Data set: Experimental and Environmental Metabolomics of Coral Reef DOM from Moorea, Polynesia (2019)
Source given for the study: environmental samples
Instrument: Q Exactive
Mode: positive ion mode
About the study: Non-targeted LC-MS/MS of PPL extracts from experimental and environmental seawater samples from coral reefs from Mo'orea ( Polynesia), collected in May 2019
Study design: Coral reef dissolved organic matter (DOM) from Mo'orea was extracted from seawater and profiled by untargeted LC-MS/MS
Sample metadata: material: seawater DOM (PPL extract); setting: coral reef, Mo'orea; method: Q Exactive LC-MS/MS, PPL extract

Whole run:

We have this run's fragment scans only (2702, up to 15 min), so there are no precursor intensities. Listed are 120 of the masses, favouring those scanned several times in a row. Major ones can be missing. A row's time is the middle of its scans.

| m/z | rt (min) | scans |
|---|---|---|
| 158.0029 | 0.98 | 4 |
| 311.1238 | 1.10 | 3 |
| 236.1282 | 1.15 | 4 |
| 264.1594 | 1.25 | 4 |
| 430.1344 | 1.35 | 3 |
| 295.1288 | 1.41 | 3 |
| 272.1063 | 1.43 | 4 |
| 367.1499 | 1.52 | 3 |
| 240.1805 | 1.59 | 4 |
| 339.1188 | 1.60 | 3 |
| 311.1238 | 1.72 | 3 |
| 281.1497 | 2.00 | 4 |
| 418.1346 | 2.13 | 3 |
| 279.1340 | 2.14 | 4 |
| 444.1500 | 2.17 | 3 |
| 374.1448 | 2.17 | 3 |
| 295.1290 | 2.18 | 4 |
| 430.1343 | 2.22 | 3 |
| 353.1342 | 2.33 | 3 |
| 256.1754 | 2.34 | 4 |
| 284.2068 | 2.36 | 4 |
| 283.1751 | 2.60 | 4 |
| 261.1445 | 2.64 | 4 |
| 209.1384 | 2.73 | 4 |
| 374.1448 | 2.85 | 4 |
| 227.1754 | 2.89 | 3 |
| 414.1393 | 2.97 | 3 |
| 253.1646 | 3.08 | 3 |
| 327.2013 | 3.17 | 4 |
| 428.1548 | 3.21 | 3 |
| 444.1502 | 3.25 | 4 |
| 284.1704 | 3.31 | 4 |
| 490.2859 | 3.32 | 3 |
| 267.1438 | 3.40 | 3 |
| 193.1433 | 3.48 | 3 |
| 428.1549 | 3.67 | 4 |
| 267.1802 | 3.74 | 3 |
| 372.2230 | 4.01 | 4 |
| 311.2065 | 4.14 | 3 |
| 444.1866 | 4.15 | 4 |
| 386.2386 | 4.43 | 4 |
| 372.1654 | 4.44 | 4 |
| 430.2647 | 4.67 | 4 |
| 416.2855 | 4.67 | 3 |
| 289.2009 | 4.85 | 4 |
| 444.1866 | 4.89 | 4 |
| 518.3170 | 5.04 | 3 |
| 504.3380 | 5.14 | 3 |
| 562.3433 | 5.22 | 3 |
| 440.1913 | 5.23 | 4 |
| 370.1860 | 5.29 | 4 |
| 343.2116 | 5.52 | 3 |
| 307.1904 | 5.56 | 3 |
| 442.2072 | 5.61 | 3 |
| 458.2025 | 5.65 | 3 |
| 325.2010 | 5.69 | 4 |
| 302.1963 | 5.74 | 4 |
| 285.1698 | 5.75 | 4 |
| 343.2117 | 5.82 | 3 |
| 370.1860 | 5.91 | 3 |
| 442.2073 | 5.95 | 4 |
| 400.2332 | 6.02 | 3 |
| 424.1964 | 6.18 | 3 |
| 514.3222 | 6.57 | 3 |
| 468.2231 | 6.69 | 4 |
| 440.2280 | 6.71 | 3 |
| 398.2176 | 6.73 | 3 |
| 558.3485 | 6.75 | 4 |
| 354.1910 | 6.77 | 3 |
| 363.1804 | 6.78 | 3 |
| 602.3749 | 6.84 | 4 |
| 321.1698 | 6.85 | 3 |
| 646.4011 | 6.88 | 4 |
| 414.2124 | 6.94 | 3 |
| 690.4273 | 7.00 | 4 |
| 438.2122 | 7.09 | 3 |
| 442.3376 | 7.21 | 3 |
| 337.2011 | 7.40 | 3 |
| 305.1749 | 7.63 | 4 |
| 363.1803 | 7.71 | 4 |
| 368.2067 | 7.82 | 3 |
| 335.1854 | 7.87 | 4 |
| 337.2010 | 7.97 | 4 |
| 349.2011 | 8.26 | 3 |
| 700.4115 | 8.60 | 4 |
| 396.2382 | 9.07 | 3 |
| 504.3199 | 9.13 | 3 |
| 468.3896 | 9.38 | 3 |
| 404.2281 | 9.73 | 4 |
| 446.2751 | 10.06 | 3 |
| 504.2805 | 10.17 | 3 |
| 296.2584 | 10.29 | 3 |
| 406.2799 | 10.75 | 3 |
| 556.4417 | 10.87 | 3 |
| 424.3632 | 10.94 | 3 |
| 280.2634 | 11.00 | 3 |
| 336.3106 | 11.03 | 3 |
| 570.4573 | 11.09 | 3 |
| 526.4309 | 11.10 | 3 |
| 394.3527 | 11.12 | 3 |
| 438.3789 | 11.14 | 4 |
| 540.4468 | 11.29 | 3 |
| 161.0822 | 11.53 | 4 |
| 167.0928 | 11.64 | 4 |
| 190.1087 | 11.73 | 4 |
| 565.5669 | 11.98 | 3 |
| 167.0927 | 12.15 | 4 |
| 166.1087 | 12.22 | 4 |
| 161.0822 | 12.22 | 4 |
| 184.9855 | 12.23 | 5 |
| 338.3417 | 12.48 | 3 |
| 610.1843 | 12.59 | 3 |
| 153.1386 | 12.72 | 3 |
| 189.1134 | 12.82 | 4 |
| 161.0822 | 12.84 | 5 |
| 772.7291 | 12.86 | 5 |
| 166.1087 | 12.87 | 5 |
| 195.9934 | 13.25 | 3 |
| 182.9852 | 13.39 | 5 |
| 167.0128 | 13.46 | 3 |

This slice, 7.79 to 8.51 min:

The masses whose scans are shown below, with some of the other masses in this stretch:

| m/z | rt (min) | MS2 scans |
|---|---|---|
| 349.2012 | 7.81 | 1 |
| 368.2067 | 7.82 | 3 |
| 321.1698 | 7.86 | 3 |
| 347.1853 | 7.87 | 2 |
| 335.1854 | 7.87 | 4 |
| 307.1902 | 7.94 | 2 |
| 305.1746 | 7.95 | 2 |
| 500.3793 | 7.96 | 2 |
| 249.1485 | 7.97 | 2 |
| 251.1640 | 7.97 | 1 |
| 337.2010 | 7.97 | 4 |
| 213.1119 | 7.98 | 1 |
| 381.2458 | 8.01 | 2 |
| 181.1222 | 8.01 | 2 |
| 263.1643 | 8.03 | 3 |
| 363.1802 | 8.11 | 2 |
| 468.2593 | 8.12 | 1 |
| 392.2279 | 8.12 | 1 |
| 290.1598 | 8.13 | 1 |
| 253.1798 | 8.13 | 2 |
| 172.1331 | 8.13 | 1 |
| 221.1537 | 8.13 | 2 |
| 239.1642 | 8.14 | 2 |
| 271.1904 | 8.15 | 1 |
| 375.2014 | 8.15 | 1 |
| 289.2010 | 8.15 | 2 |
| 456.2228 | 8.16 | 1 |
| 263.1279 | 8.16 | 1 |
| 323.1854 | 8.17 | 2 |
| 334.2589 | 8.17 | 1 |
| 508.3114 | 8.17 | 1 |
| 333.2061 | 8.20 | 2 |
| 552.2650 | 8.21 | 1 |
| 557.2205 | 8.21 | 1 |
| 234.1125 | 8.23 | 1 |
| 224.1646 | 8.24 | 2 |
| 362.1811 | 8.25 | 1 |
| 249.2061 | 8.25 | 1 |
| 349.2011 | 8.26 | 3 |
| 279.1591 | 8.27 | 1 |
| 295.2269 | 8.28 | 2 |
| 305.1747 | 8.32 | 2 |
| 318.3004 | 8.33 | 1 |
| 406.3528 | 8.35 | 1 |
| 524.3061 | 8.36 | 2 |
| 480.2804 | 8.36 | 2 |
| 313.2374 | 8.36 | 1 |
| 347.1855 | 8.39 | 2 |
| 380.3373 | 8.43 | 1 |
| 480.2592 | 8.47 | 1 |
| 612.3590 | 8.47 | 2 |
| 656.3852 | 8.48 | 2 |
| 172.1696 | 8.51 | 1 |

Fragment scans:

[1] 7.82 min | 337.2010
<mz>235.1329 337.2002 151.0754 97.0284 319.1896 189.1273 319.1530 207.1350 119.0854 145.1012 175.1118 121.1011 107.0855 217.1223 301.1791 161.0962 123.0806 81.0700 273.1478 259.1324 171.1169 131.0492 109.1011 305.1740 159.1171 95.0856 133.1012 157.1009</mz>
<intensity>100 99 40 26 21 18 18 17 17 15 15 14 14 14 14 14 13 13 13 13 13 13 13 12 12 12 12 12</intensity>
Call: The ion is C19H29O5+. Confidence 1.00.
Assigned peaks: m/z 337.2002 C19H29O5+ precursor | m/z 319.1896 C19H27O4+ (loss of H2O) | m/z 305.1740 C18H25O4+ (loss of CH4O) | m/z 301.1791 C19H25O3+ (loss of 2 H2O) | m/z 273.1478 C17H21O3+ | m/z 259.1324 C16H19O3+ | m/z 235.1329 C14H19O3+ | m/z 217.1223 C14H17O2+ | m/z 189.1273 C13H17O+ | m/z 175.1118 C12H15O+ | m/z 171.1169 C13H15+ | m/z 161.0962 C11H13O+ | m/z 159.1171 C12H15+ | m/z 157.1009 C12H13+ | m/z 151.0754 C9H11O2+ | m/z 145.1012 C11H13+ | m/z 133.1012 C10H13+ | m/z 131.0492 C9H7O+ | m/z 123.0806 C8H11O+ | m/z 121.1011 C9H13+ | m/z 119.0854 C9H11+ | m/z 109.1011 C8H13+ | m/z 107.0855 C8H11+ | m/z 97.0284 C5H5O2+ | m/z 95.0856 C7H11+ | m/z 81.0700 C6H9+

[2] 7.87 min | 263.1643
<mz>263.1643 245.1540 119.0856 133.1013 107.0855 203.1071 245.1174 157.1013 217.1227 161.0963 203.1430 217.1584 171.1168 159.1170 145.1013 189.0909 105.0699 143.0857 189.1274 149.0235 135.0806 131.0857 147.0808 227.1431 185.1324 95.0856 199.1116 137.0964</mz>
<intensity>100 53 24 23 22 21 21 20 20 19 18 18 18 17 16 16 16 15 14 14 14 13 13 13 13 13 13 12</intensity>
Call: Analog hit: Damsin | C=C1C(=O)OC2C1CCC(C)C1CCC(=O)C12C | [M+H]+ | delta +14.0157 | +CH2. 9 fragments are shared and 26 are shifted. That gives C16H22O3 ([M+H]+). The scaffold is a hypothesis.
Assigned peaks: m/z 263.1643 C16H23O3+ precursor | m/z 245.1540 C16H21O2+ (loss of H2O) | m/z 227.1431 C16H19O+ (loss of 2 H2O) | m/z 217.1584 C15H21O+ (loss of CH2O2) | m/z 203.1430 C14H19O+ (loss of C2H4O2) | m/z 203.1071 C13H15O2+ (loss of C3H8O) | m/z 189.1274 C13H17O+ (loss of C3H6O2) | m/z 189.0909 C12H13O2+ (loss of C4H10O) | m/z 185.1324 C14H17+ (loss of C2H6O3) | m/z 171.1168 C13H15+ (loss of C3H8O3) | m/z 161.0963 C11H13O+ | m/z 159.1170 C12H15+ | m/z 157.1013 C12H13+ | m/z 147.0808 C10H11O+ | m/z 145.1013 C11H13+ | m/z 143.0857 C11H11+ | m/z 137.0964 C9H13O+ | m/z 135.0806 C9H11O+ | m/z 133.1013 C10H13+ | m/z 131.0857 C10H11+ | m/z 119.0856 C9H11+ | m/z 107.0855 C8H11+ | m/z 105.0699 C8H9+ | m/z 95.0856 C7H11+

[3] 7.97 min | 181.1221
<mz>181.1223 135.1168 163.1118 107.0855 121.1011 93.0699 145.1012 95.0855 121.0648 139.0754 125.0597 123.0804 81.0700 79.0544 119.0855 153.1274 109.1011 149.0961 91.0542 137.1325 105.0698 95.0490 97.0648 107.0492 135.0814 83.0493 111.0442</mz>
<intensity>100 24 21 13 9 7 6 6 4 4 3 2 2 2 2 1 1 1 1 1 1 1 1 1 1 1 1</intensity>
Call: [M+H]+, C11H16O2, CC1(C)CCCC2(C)OC(=O)C=C12, Dihydroactinidiolide [level 2]. Class: Organoheterocyclic compounds > Benzofurans.
Assigned peaks: m/z 181.1223 C11H17O2+ precursor | m/z 163.1118 C11H15O+ (loss of H2O) | m/z 153.1274 C10H17O+ (loss of CO) | m/z 145.1012 C11H13+ (loss of 2 H2O) | m/z 139.0754 C8H11O2+ (loss of C3H6) | m/z 137.1325 C10H17+ (loss of CO2) | m/z 135.1168 C10H15+ (loss of CH2O2) | m/z 125.0597 C7H9O2+ (loss of C4H8) | m/z 123.0804 C8H11O+ (loss of C3H6O) | m/z 121.1011 C9H13+ (loss of C2H4O2) | m/z 121.0648 C8H9O+ (loss of C3H8O) | m/z 119.0855 C9H11+ (loss of C2H6O2) | m/z 111.0442 C6H7O2+ (loss of C5H10) | m/z 109.1011 C8H13+ (loss of C3H4O2) | m/z 107.0855 C8H11+ (loss of C3H6O2) | m/z 107.0492 C7H7O+ (loss of C4H10O) | m/z 105.0698 C8H9+ (loss of C3H8O2) | m/z 97.0648 C6H9O+ (loss of C5H8O) | m/z 95.0855 C7H11+ (loss of C4H6O2) | m/z 93.0699 C7H9+ (loss of C4H8O2) | m/z 91.0542 C7H7+ (loss of C4H10O2) | m/z 81.0700 C6H9+ | m/z 79.0544 C6H7+

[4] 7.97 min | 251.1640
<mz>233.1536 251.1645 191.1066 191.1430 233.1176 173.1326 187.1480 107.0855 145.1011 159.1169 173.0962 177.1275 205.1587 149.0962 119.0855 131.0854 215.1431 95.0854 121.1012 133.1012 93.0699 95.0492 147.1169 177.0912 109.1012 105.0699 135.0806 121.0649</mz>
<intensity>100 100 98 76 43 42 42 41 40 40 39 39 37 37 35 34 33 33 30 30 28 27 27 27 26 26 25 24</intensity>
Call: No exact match. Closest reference: artemisinin, CC1CCC2C(C)C(=O)OC3OC4(C)CCC1C32OO4 ([M+H-H2O]+ 265.1434), shifted by -13.9793 (+H2 -O). (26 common, 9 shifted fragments) Ion formula C15H23O3+. Suggests a carbonyl reduced to CH2. The formula is firmer than the structure.
Assigned peaks: m/z 251.1645 C15H23O3+ precursor | m/z 233.1536 C15H21O2+ (loss of H2O) | m/z 215.1431 C15H19O+ (loss of 2 H2O) | m/z 205.1587 C14H21O+ (loss of CH2O2) | m/z 191.1430 C13H19O+ (loss of C2H4O2) | m/z 191.1066 C12H15O2+ (loss of C3H8O) | m/z 187.1480 C14H19+ (loss of CH2O2 + H2O) | m/z 177.1275 C12H17O+ (loss of C3H6O2) | m/z 177.0912 C11H13O2+ (loss of C4H10O) | m/z 173.1326 C13H17+ (loss of C2H6O3) | m/z 173.0962 C12H13O+ | m/z 159.1169 C12H15+ (loss of C3H8O3) | m/z 149.0962 C10H13O+ | m/z 147.1169 C11H15+ | m/z 145.1011 C11H13+ | m/z 135.0806 C9H11O+ | m/z 133.1012 C10H13+ | m/z 131.0854 C10H11+ | m/z 121.1012 C9H13+ | m/z 121.0649 C8H9O+ | m/z 119.0855 C9H11+ | m/z 109.1012 C8H13+ | m/z 107.0855 C8H11+ | m/z 105.0699 C8H9+ | m/z 95.0854 C7H11+ | m/z 95.0492 C6H7O+ | m/z 93.0699 C7H9+

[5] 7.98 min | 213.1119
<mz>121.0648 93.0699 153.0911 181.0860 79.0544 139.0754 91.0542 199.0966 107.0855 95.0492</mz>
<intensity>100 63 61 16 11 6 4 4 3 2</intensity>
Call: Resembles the [M+H-H2O]+ spectrum of Genipin (COC(=O)C1=COC(O)C2C(CO)=CCC12, m/z 209.0808); the precursor differs by +H4. 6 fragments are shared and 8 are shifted. Ion formula C11H17O4+. Probably four more hydrogens; the site is not known. Treat the relationship as a lead only.
Assigned peaks: m/z 199.0966 C10H15O4+ (loss of CH2) | m/z 181.0860 C10H13O3+ (loss of CH4O) | m/z 153.0911 C9H13O2+ (loss of C2H4O2) | m/z 121.0648 C8H9O+ (loss of C3H8O3) | m/z 107.0855 C8H11+ | m/z 95.0492 C6H7O+ | m/z 93.0699 C7H9+ | m/z 91.0542 C7H7+ | m/z 79.0544 C6H7+

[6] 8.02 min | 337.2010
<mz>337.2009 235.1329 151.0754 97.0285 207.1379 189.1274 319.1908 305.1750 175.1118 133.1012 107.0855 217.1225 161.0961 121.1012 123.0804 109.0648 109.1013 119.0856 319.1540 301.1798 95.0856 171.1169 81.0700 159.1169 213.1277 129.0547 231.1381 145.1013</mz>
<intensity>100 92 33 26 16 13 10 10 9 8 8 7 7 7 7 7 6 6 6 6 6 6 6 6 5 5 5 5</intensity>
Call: The ion is C19H29O5+. Confidence 1.00.
Assigned peaks: m/z 337.2009 C19H29O5+ precursor | m/z 319.1908 C19H27O4+ (loss of H2O) | m/z 305.1750 C18H25O4+ (loss of CH4O) | m/z 301.1798 C19H25O3+ (loss of 2 H2O) | m/z 235.1329 C14H19O3+ | m/z 231.1381 C15H19O2+ | m/z 217.1225 C14H17O2+ | m/z 207.1379 C13H19O2+ | m/z 189.1274 C13H17O+ | m/z 175.1118 C12H15O+ | m/z 171.1169 C13H15+ | m/z 161.0961 C11H13O+ | m/z 159.1169 C12H15+ | m/z 151.0754 C9H11O2+ | m/z 145.1013 C11H13+ | m/z 133.1012 C10H13+ | m/z 129.0547 C6H9O3+ | m/z 123.0804 C8H11O+ | m/z 121.1012 C9H13+ | m/z 119.0856 C9H11+ | m/z 109.1013 C8H13+ | m/z 109.0648 C7H9O+ | m/z 107.0855 C8H11+ | m/z 97.0285 C5H5O2+ | m/z 95.0856 C7H11+ | m/z 81.0700 C6H9+

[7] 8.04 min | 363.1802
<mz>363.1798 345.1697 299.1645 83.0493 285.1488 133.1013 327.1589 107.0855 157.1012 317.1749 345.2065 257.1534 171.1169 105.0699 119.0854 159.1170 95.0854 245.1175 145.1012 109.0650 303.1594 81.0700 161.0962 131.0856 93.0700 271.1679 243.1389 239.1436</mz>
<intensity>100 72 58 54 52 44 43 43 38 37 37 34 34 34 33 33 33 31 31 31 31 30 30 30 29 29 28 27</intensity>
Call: The ion is C20H27O6+. Confidence 1.00.
Assigned peaks: m/z 363.1798 C20H27O6+ precursor | m/z 345.1697 C20H25O5+ (loss of H2O) | m/z 327.1589 C20H23O4+ (loss of 2 H2O) | m/z 317.1749 C19H25O4+ (loss of CH2O2) | m/z 303.1594 C18H23O4+ (loss of C2H4O2) | m/z 299.1645 C19H23O3+ (loss of CH2O2 + H2O) | m/z 285.1488 C18H21O3+ (loss of C2H6O3) | m/z 257.1534 C17H21O2+ | m/z 245.1175 C15H17O3+ | m/z 243.1389 C16H19O2+ | m/z 239.1436 C17H19O+ | m/z 171.1169 C13H15+ | m/z 161.0962 C11H13O+ | m/z 159.1170 C12H15+ | m/z 157.1012 C12H13+ | m/z 145.1012 C11H13+ | m/z 133.1013 C10H13+ | m/z 131.0856 C10H11+ | m/z 119.0854 C9H11+ | m/z 109.0650 C7H9O+ | m/z 107.0855 C8H11+ | m/z 105.0699 C8H9+ | m/z 95.0854 C7H11+ | m/z 93.0700 C7H9+ | m/z 83.0493 C5H7O+ | m/z 81.0700 C6H9+

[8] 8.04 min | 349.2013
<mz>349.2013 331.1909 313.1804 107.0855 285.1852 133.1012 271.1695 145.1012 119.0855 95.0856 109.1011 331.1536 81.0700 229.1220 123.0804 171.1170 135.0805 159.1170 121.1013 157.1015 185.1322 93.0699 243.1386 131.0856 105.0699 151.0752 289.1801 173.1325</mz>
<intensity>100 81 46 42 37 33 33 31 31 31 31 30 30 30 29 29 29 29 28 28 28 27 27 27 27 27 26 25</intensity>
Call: Ion C20H29O5+, likely [M+H]+ of C20H28O5; structure open. Confidence 0.89.
Assigned peaks: m/z 349.2013 C20H29O5+ precursor | m/z 331.1909 C20H27O4+ (loss of H2O) | m/z 313.1804 C20H25O3+ (loss of 2 H2O) | m/z 289.1801 C18H25O3+ (loss of C2H4O2) | m/z 285.1852 C19H25O2+ (loss of CH2O2 + H2O) | m/z 271.1695 C18H23O2+ (loss of C2H6O3) | m/z 243.1386 C16H19O2+ | m/z 229.1220 C15H17O2+ | m/z 185.1322 C14H17+ | m/z 173.1325 C13H17+ | m/z 171.1170 C13H15+ | m/z 159.1170 C12H15+ | m/z 157.1015 C12H13+ | m/z 151.0752 C9H11O2+ | m/z 145.1012 C11H13+ | m/z 135.0805 C9H11O+ | m/z 133.1012 C10H13+ | m/z 131.0856 C10H11+ | m/z 123.0804 C8H11O+ | m/z 121.1013 C9H13+ | m/z 119.0855 C9H11+ | m/z 109.1011 C8H13+ | m/z 107.0855 C8H11+ | m/z 105.0699 C8H9+ | m/z 95.0856 C7H11+ | m/z 93.0699 C7H9+ | m/z 81.0700 C6H9+

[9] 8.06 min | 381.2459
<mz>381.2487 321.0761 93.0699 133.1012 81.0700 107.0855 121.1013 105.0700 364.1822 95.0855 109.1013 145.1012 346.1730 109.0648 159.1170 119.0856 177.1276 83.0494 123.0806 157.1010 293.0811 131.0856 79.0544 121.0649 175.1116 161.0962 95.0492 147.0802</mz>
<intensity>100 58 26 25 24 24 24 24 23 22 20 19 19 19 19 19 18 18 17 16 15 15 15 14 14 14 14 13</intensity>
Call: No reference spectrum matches. No confident formula. Small ions: 159.1170 C12H15+, 157.1010 C12H13+, 147.0802 C10H11O+, 145.1012 C11H13+, 133.1012 C10H13+, 131.0856 C10H11+, 123.0806 C8H11O+, 121.1013 C9H13+, 121.0649 C8H9O+, 119.0856 C9H11+, 109.1013 C8H13+, 109.0648 C7H9O+, 107.0855 C8H11+, 105.0700 C8H9+, 95.0855 C7H11+, 95.0492 C6H7O+, 93.0699 C7H9+, 83.0494 C5H7O+, 81.0700 C6H9+, 79.0544 C6H7+.

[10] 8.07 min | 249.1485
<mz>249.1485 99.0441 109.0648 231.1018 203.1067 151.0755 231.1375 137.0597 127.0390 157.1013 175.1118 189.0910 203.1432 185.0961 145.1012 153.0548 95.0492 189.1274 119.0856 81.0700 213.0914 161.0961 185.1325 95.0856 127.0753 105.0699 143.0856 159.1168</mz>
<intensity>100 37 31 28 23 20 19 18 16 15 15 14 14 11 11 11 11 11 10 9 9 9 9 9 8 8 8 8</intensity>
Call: The ion is C15H21O3+. Confidence 1.00.
Assigned peaks: m/z 249.1485 C15H21O3+ precursor | m/z 231.1375 C15H19O2+ (loss of H2O) | m/z 203.1432 C14H19O+ (loss of CH2O2) | m/z 203.1067 C13H15O2+ (loss of C2H6O) | m/z 189.1274 C13H17O+ (loss of C2H4O2) | m/z 189.0910 C12H13O2+ (loss of C3H8O) | m/z 185.1325 C14H17+ (loss of CH2O2 + H2O) | m/z 185.0961 C13H13O+ | m/z 175.1118 C12H15O+ (loss of C3H6O2) | m/z 161.0961 C11H13O+ (loss of C4H8O2) | m/z 159.1168 C12H15+ (loss of C3H6O3) | m/z 157.1013 C12H13+ (loss of C3H8O3) | m/z 153.0548 C8H9O3+ (loss of C7H12) | m/z 151.0755 C9H11O2+ (loss of C6H10O) | m/z 145.1012 C11H13+ | m/z 143.0856 C11H11+ | m/z 137.0597 C8H9O2+ | m/z 127.0753 C7H11O2+ | m/z 127.0390 C6H7O3+ | m/z 119.0856 C9H11+ | m/z 109.0648 C7H9O+ | m/z 105.0699 C8H9+ | m/z 99.0441 C5H7O2+ | m/z 95.0856 C7H11+ | m/z 95.0492 C6H7O+ | m/z 81.0700 C6H9+

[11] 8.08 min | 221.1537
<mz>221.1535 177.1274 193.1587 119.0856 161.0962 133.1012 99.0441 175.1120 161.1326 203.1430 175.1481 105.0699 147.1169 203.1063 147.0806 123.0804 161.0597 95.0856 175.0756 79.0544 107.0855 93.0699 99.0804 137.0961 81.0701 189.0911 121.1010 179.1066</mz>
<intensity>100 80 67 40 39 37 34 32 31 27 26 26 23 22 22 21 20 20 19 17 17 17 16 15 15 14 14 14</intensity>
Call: The ion is C14H21O2+. Confidence 1.00.
Assigned peaks: m/z 221.1535 C14H21O2+ precursor | m/z 203.1430 C14H19O+ (loss of H2O) | m/z 193.1587 C13H21O+ (loss of CO) | m/z 179.1066 C11H15O2+ (loss of C3H6) | m/z 177.1274 C12H17O+ (loss of C2H4O) | m/z 175.1481 C13H19+ (loss of CH2O2) | m/z 175.1120 C12H15O+ (loss of C2H6O) | m/z 161.1326 C12H17+ (loss of C2H4O2) | m/z 161.0962 C11H13O+ (loss of C3H8O) | m/z 147.1169 C11H15+ (loss of C3H6O2) | m/z 147.0806 C10H11O+ (loss of C4H10O) | m/z 137.0961 C9H13O+ (loss of C5H8O) | m/z 133.1012 C10H13+ (loss of C4H8O2) | m/z 123.0804 C8H11O+ (loss of C6H10O) | m/z 121.1010 C9H13+ | m/z 119.0856 C9H11+ | m/z 107.0855 C8H11+ | m/z 105.0699 C8H9+ | m/z 99.0804 C6H11O+ | m/z 99.0441 C5H7O2+ | m/z 95.0856 C7H11+ | m/z 93.0699 C7H9+ | m/z 81.0701 C6H9+ | m/z 79.0544 C6H7+

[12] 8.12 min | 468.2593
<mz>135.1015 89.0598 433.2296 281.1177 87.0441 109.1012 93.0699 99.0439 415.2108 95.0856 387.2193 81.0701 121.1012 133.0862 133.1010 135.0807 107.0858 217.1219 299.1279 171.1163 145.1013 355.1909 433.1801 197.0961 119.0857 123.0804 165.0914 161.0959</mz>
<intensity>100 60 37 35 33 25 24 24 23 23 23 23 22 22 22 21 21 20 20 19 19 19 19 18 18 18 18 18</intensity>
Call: Best ion formula, uncertain: C24H38NO8+. Confidence 0.53.
Assigned peaks: m/z 415.2108 C24H31O6+ (loss of 2 H2O + NH3) | m/z 355.1909 C22H27O4+ | m/z 217.1219 C14H17O2+ | m/z 197.0961 C14H13O+ | m/z 171.1163 C13H15+ | m/z 165.0914 C10H13O2+ | m/z 161.0959 C11H13O+ | m/z 145.1013 C11H13+ | m/z 135.1015 C6H15O3+ | m/z 135.0807 C9H11O+ | m/z 133.1010 C10H13+ | m/z 133.0862 C6H13O3+ | m/z 123.0804 C8H11O+ | m/z 121.1012 C9H13+ | m/z 119.0857 C9H11+ | m/z 109.1012 C8H13+ | m/z 107.0858 C8H11+ | m/z 99.0439 C5H7O2+ | m/z 95.0856 C7H11+ | m/z 93.0699 C7H9+ | m/z 89.0598 C4H9O2+ | m/z 87.0441 C4H7O2+ | m/z 81.0701 C6H9+

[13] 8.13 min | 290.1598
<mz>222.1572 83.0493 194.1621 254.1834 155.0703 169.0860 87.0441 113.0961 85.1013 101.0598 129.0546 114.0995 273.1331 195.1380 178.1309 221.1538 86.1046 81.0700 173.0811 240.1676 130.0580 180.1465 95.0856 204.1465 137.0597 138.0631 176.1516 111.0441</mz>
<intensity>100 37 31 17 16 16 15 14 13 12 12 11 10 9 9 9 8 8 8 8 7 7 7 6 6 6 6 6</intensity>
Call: Ion C13H24NO6+, likely [M+NH4]+ of C13H20O6; structure open. Some main peaks are unassigned, so the spectrum may be mixed.

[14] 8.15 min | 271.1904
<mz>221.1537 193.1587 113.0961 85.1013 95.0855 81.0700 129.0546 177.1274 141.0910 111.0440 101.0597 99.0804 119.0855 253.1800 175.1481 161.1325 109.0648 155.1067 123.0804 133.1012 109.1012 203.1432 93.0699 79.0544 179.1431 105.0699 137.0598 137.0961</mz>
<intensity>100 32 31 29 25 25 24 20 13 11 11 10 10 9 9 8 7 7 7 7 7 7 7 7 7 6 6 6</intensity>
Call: Ion C15H27O4+, likely [M+H]+ of C15H26O4; structure open. Confidence 0.86.
Assigned peaks: m/z 253.1800 C15H25O3+ (loss of H2O) | m/z 221.1537 C14H21O2+ | m/z 203.1432 C14H19O+ | m/z 193.1587 C13H21O+ (loss of C2H6O3) | m/z 179.1431 C12H19O+ (loss of C3H8O3) | m/z 177.1274 C12H17O+ | m/z 175.1481 C13H19+ | m/z 161.1325 C12H17+ | m/z 155.1067 C9H15O2+ | m/z 141.0910 C8H13O2+ | m/z 137.0961 C9H13O+ | m/z 137.0598 C8H9O2+ | m/z 133.1012 C10H13+ | m/z 129.0546 C6H9O3+ | m/z 123.0804 C8H11O+ | m/z 119.0855 C9H11+ | m/z 113.0961 C7H13O+ | m/z 111.0440 C6H7O2+ | m/z 109.1012 C8H13+ | m/z 109.0648 C7H9O+ | m/z 105.0699 C8H9+ | m/z 101.0597 C5H9O2+ | m/z 99.0804 C6H11O+ | m/z 95.0855 C7H11+ | m/z 93.0699 C7H9+ | m/z 85.1013 C6H13+ | m/z 81.0700 C6H9+ | m/z 79.0544 C6H7+

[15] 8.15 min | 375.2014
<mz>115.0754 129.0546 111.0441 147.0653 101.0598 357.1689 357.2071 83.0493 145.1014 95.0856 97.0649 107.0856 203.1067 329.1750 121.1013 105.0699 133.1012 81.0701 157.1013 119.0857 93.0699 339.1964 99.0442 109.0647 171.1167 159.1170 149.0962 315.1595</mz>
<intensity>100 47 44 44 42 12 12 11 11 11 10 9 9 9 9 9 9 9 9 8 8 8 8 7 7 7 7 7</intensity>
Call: Ion C18H31O8+, likely [M+H]+ of C18H30O8; structure open. Confidence 0.95.
Assigned peaks: m/z 203.1067 C13H15O2+ | m/z 171.1167 C13H15+ | m/z 159.1170 C12H15+ | m/z 157.1013 C12H13+ | m/z 149.0962 C10H13O+ | m/z 147.0653 C6H11O4+ | m/z 145.1014 C11H13+ | m/z 133.1012 C10H13+ | m/z 129.0546 C6H9O3+ | m/z 121.1013 C9H13+ | m/z 119.0857 C9H11+ | m/z 115.0754 C6H11O2+ | m/z 111.0441 C6H7O2+ | m/z 109.0647 C7H9O+ | m/z 107.0856 C8H11+ | m/z 105.0699 C8H9+ | m/z 101.0598 C5H9O2+ | m/z 99.0442 C5H7O2+ | m/z 97.0649 C6H9O+ | m/z 95.0856 C7H11+ | m/z 93.0699 C7H9+ | m/z 83.0493 C5H7O+ | m/z 81.0701 C6H9+

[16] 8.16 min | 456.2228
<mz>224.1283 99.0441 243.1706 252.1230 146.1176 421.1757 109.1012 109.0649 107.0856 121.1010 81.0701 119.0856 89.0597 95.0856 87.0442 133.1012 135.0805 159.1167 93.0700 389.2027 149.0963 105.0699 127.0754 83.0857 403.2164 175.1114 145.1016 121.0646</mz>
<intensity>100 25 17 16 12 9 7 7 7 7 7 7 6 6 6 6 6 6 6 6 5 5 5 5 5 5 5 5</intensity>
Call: Best ion formula, uncertain: C22H34NO9+. Confidence 0.56.
Assigned peaks: m/z 252.1230 C13H18NO4+ | m/z 224.1283 C12H18NO3+ | m/z 175.1114 C12H15O+ | m/z 159.1167 C12H15+ | m/z 149.0963 C10H13O+ | m/z 145.1016 C11H13+ | m/z 135.0805 C9H11O+ | m/z 133.1012 C10H13+ | m/z 127.0754 C7H11O2+ | m/z 121.1010 C9H13+ | m/z 121.0646 C8H9O+ | m/z 119.0856 C9H11+ | m/z 109.1012 C8H13+ | m/z 109.0649 C7H9O+ | m/z 107.0856 C8H11+ | m/z 105.0699 C8H9+ | m/z 99.0441 C5H7O2+ | m/z 95.0856 C7H11+ | m/z 93.0700 C7H9+ | m/z 89.0597 C4H9O2+ | m/z 87.0442 C4H7O2+ | m/z 83.0857 C6H11+ | m/z 81.0701 C6H9+

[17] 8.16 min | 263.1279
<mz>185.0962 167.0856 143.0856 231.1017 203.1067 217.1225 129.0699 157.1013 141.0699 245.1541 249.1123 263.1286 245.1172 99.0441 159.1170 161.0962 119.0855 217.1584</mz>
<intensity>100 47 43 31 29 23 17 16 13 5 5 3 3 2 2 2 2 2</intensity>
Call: The ion is C15H19O4+. Confidence 1.00.
Assigned peaks: m/z 263.1286 C15H19O4+ precursor | m/z 249.1123 C14H17O4+ (loss of CH2) | m/z 231.1017 C14H15O3+ (loss of CH4O) | m/z 217.1225 C14H17O2+ (loss of CH2O2) | m/z 203.1067 C13H15O2+ (loss of C2H4O2) | m/z 185.0962 C13H13O+ (loss of C2H6O3) | m/z 167.0856 C13H11+ | m/z 157.1013 C12H13+ | m/z 143.0856 C11H11+ | m/z 141.0699 C11H9+ | m/z 129.0699 C10H9+

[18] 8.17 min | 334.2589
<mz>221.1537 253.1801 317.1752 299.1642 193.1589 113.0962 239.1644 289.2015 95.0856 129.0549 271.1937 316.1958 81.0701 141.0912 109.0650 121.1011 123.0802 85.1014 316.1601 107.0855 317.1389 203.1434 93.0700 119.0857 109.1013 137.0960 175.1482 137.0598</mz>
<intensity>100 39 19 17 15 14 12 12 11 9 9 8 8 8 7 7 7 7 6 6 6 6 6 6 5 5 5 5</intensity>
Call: Ion C17H36NO5+, likely [M+NH4]+ of C17H32O5; structure open. Confidence 0.89.
Assigned peaks: m/z 289.2015 C15H29O5+ (loss of C2H7N) | m/z 253.1801 C15H25O3+ | m/z 239.1644 C14H23O3+ | m/z 221.1537 C14H21O2+ | m/z 203.1434 C14H19O+ | m/z 175.1482 C13H19+ | m/z 141.0912 C8H13O2+ | m/z 137.0960 C9H13O+ | m/z 137.0598 C8H9O2+ | m/z 129.0549 C6H9O3+ | m/z 123.0802 C8H11O+ | m/z 121.1011 C9H13+ | m/z 119.0857 C9H11+ | m/z 113.0962 C7H13O+ | m/z 109.1013 C8H13+ | m/z 109.0650 C7H9O+ | m/z 107.0855 C8H11+ | m/z 95.0856 C7H11+ | m/z 93.0700 C7H9+ | m/z 85.1014 C6H13+ | m/z 81.0701 C6H9+

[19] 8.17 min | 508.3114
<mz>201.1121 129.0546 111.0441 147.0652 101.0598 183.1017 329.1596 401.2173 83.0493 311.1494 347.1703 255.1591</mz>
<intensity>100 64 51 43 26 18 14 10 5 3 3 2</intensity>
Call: Likely O=C(CCCCC(=O)OCCCCOC(=O)CCCCC(=O)OCCCCO)OCCCCO (C24H42O10, [M+NH4]+). Confidence 0.78.
Assigned peaks: m/z 201.1121 C10H17O4+ (piece *C(=O)CCCCC(=O)OCCCCO) | m/z 183.1017 C10H15O3+ | m/z 147.0652 C6H11O4+ | m/z 129.0546 C6H9O3+ | m/z 111.0441 C6H7O2+ | m/z 101.0598 C5H9O2+ | m/z 83.0493 C5H7O+
Candidates for C24H42O10 [M+NH4]+, with the chance of each: O=C(CCCCC(=O)OCCCCOC(=O)CCCCC(=O)OCCCCO)OCCCCO (0.78) | none of these (0.22)

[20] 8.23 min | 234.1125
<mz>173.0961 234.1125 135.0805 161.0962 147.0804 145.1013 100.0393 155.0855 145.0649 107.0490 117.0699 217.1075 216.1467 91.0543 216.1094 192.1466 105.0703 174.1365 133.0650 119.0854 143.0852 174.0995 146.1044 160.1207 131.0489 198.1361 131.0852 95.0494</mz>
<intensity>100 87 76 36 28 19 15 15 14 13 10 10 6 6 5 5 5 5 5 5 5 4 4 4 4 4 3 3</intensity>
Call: The ion is C13H16NO3+. Confidence 1.00. Class: Phenol ethers.
Assigned peaks: m/z 234.1125 C13H16NO3+ precursor | m/z 173.0961 C12H13O+ (loss of CH3NO2) | m/z 161.0962 C11H13O+ (loss of C2H3NO2) | m/z 155.0855 C12H11+ (loss of CH5NO3) | m/z 147.0804 C10H11O+ (loss of C3H5NO2) | m/z 145.1013 C11H13+ (loss of C2H3NO3) | m/z 145.0649 C10H9O+ (loss of C3H7NO2) | m/z 143.0852 C11H11+ (loss of C2H5NO3) | m/z 135.0805 C9H11O+ (loss of C4H5NO2) | m/z 133.0650 C9H9O+ | m/z 119.0854 C9H11+ | m/z 117.0699 C9H9+ | m/z 107.0490 C7H7O+ | m/z 105.0703 C8H9+ | m/z 100.0393 C4H6NO2+ | m/z 91.0543 C7H7+

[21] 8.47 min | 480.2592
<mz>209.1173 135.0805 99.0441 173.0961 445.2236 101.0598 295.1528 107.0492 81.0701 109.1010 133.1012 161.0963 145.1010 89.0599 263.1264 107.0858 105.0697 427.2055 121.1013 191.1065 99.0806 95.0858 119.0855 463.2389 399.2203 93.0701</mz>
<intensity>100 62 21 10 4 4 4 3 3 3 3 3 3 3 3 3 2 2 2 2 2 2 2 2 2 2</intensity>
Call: Ion C25H38NO8+, likely [M+NH4]+ of C25H34O8; structure open. Confidence 0.99. Class: Benzene and substituted derivatives.
Assigned peaks: m/z 209.1173 C12H17O3+ | m/z 173.0961 C12H13O+ | m/z 135.0805 C9H11O+ | m/z 99.0441 C5H7O2+

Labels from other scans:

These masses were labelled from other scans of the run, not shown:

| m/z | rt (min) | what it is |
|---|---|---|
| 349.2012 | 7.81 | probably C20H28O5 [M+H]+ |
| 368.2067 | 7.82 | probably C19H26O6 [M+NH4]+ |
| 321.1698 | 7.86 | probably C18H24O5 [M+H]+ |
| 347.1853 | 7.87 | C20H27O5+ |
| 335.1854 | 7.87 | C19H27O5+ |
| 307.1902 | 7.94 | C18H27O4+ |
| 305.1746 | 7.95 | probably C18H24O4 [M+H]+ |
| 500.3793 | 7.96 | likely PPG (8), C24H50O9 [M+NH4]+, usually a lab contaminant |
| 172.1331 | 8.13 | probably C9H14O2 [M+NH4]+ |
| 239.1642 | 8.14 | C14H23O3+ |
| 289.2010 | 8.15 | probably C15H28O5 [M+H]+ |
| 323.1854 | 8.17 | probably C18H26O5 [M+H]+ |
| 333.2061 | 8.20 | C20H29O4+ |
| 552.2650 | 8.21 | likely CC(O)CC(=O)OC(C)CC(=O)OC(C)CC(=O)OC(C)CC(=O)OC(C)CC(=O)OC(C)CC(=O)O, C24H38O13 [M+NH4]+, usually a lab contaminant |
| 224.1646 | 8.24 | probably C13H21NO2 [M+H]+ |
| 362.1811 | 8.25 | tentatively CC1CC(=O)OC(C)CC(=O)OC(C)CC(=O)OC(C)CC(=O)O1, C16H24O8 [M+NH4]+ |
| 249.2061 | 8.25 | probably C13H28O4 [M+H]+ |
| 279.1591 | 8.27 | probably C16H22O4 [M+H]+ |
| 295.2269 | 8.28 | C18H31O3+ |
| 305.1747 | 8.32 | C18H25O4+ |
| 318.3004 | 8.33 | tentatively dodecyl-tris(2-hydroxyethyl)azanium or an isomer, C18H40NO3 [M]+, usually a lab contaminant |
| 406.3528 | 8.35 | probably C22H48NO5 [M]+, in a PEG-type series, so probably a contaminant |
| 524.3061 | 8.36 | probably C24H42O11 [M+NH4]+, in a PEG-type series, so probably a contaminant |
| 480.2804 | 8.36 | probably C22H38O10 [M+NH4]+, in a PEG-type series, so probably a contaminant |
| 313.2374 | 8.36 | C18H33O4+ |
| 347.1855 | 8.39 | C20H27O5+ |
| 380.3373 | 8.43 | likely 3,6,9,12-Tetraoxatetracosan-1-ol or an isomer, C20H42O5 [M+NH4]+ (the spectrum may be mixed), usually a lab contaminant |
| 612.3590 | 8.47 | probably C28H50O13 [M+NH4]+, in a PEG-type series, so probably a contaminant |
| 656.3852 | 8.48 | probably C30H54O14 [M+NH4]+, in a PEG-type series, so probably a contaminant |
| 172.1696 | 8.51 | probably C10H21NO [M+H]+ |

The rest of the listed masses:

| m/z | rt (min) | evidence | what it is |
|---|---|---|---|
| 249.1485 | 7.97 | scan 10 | C15H21O3+ |
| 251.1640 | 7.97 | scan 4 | C15H23O3+ |
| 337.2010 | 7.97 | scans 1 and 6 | C19H29O5+ |
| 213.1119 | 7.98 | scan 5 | C11H17O4+ |
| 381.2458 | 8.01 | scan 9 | unlabelled |
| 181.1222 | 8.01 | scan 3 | putatively Dihydroactinidiolide, C11H16O2 [M+H]+ |
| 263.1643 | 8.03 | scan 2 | probably C16H22O3 [M+H]+ |
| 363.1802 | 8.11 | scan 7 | C20H27O6+ |
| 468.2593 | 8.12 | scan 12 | tentatively C24H38NO8+ |
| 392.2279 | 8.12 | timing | probably [M+NH4]+ of the molecule that gives 375.2014 (C18H30O8) |
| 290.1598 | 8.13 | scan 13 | probably C13H20O6 [M+NH4]+ (the spectrum may be mixed) |
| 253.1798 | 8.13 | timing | probably [M+H-2H2O]+ of the molecule that gives 289.2010 (C15H28O5) |
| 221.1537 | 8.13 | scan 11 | C14H21O2+ |
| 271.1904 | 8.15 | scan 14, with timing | probably [M+H-H2O]+ of the molecule that gives 289.2010 (C15H28O5) |
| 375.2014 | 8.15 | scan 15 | probably C18H30O8 [M+H]+ |
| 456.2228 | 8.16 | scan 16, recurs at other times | tentatively C22H34NO9+ (perhaps background, or a peak's tail) |
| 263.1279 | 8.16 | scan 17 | C15H19O4+ |
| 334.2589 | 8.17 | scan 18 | probably C17H32O5 [M+NH4]+ |
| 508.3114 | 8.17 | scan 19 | likely O=C(CCCCC(=O)OCCCCOC(=O)CCCCC(=O)OCCCCO)OCCCCO, C24H42O10 [M+NH4]+, usually a lab contaminant |
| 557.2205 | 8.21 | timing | probably [M+Na]+ of the molecule that gives 552.2650 (C24H38O13), usually a lab contaminant |
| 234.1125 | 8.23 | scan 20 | C13H16NO3+ |
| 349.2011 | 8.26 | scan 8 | probably C20H28O5 [M+H]+ |
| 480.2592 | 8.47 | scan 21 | probably C25H34O8 [M+NH4]+ |

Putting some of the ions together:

- At 8.15 min, 2 masses probably come from one molecule, C18H30O8: 375.2014 [M+H]+ and 392.2279 [M+NH4]+.
- At 8.15 min, 3 masses probably come from one molecule, C15H28O5: 289.2010 [M+H]+, 271.1904 [M+H-H2O]+ and 253.1798 [M+H-2H2O]+.
- At 8.21 min, 2 masses probably come from one molecule, likely CC(O)CC(=O)OC(C)CC(=O)OC(C)CC(=O)OC(C)CC(=O)OC(C)CC(=O)OC(C)CC(=O)O (C24H38O13), usually a lab contaminant: 552.2650 [M+NH4]+ and 557.2205 [M+Na]+.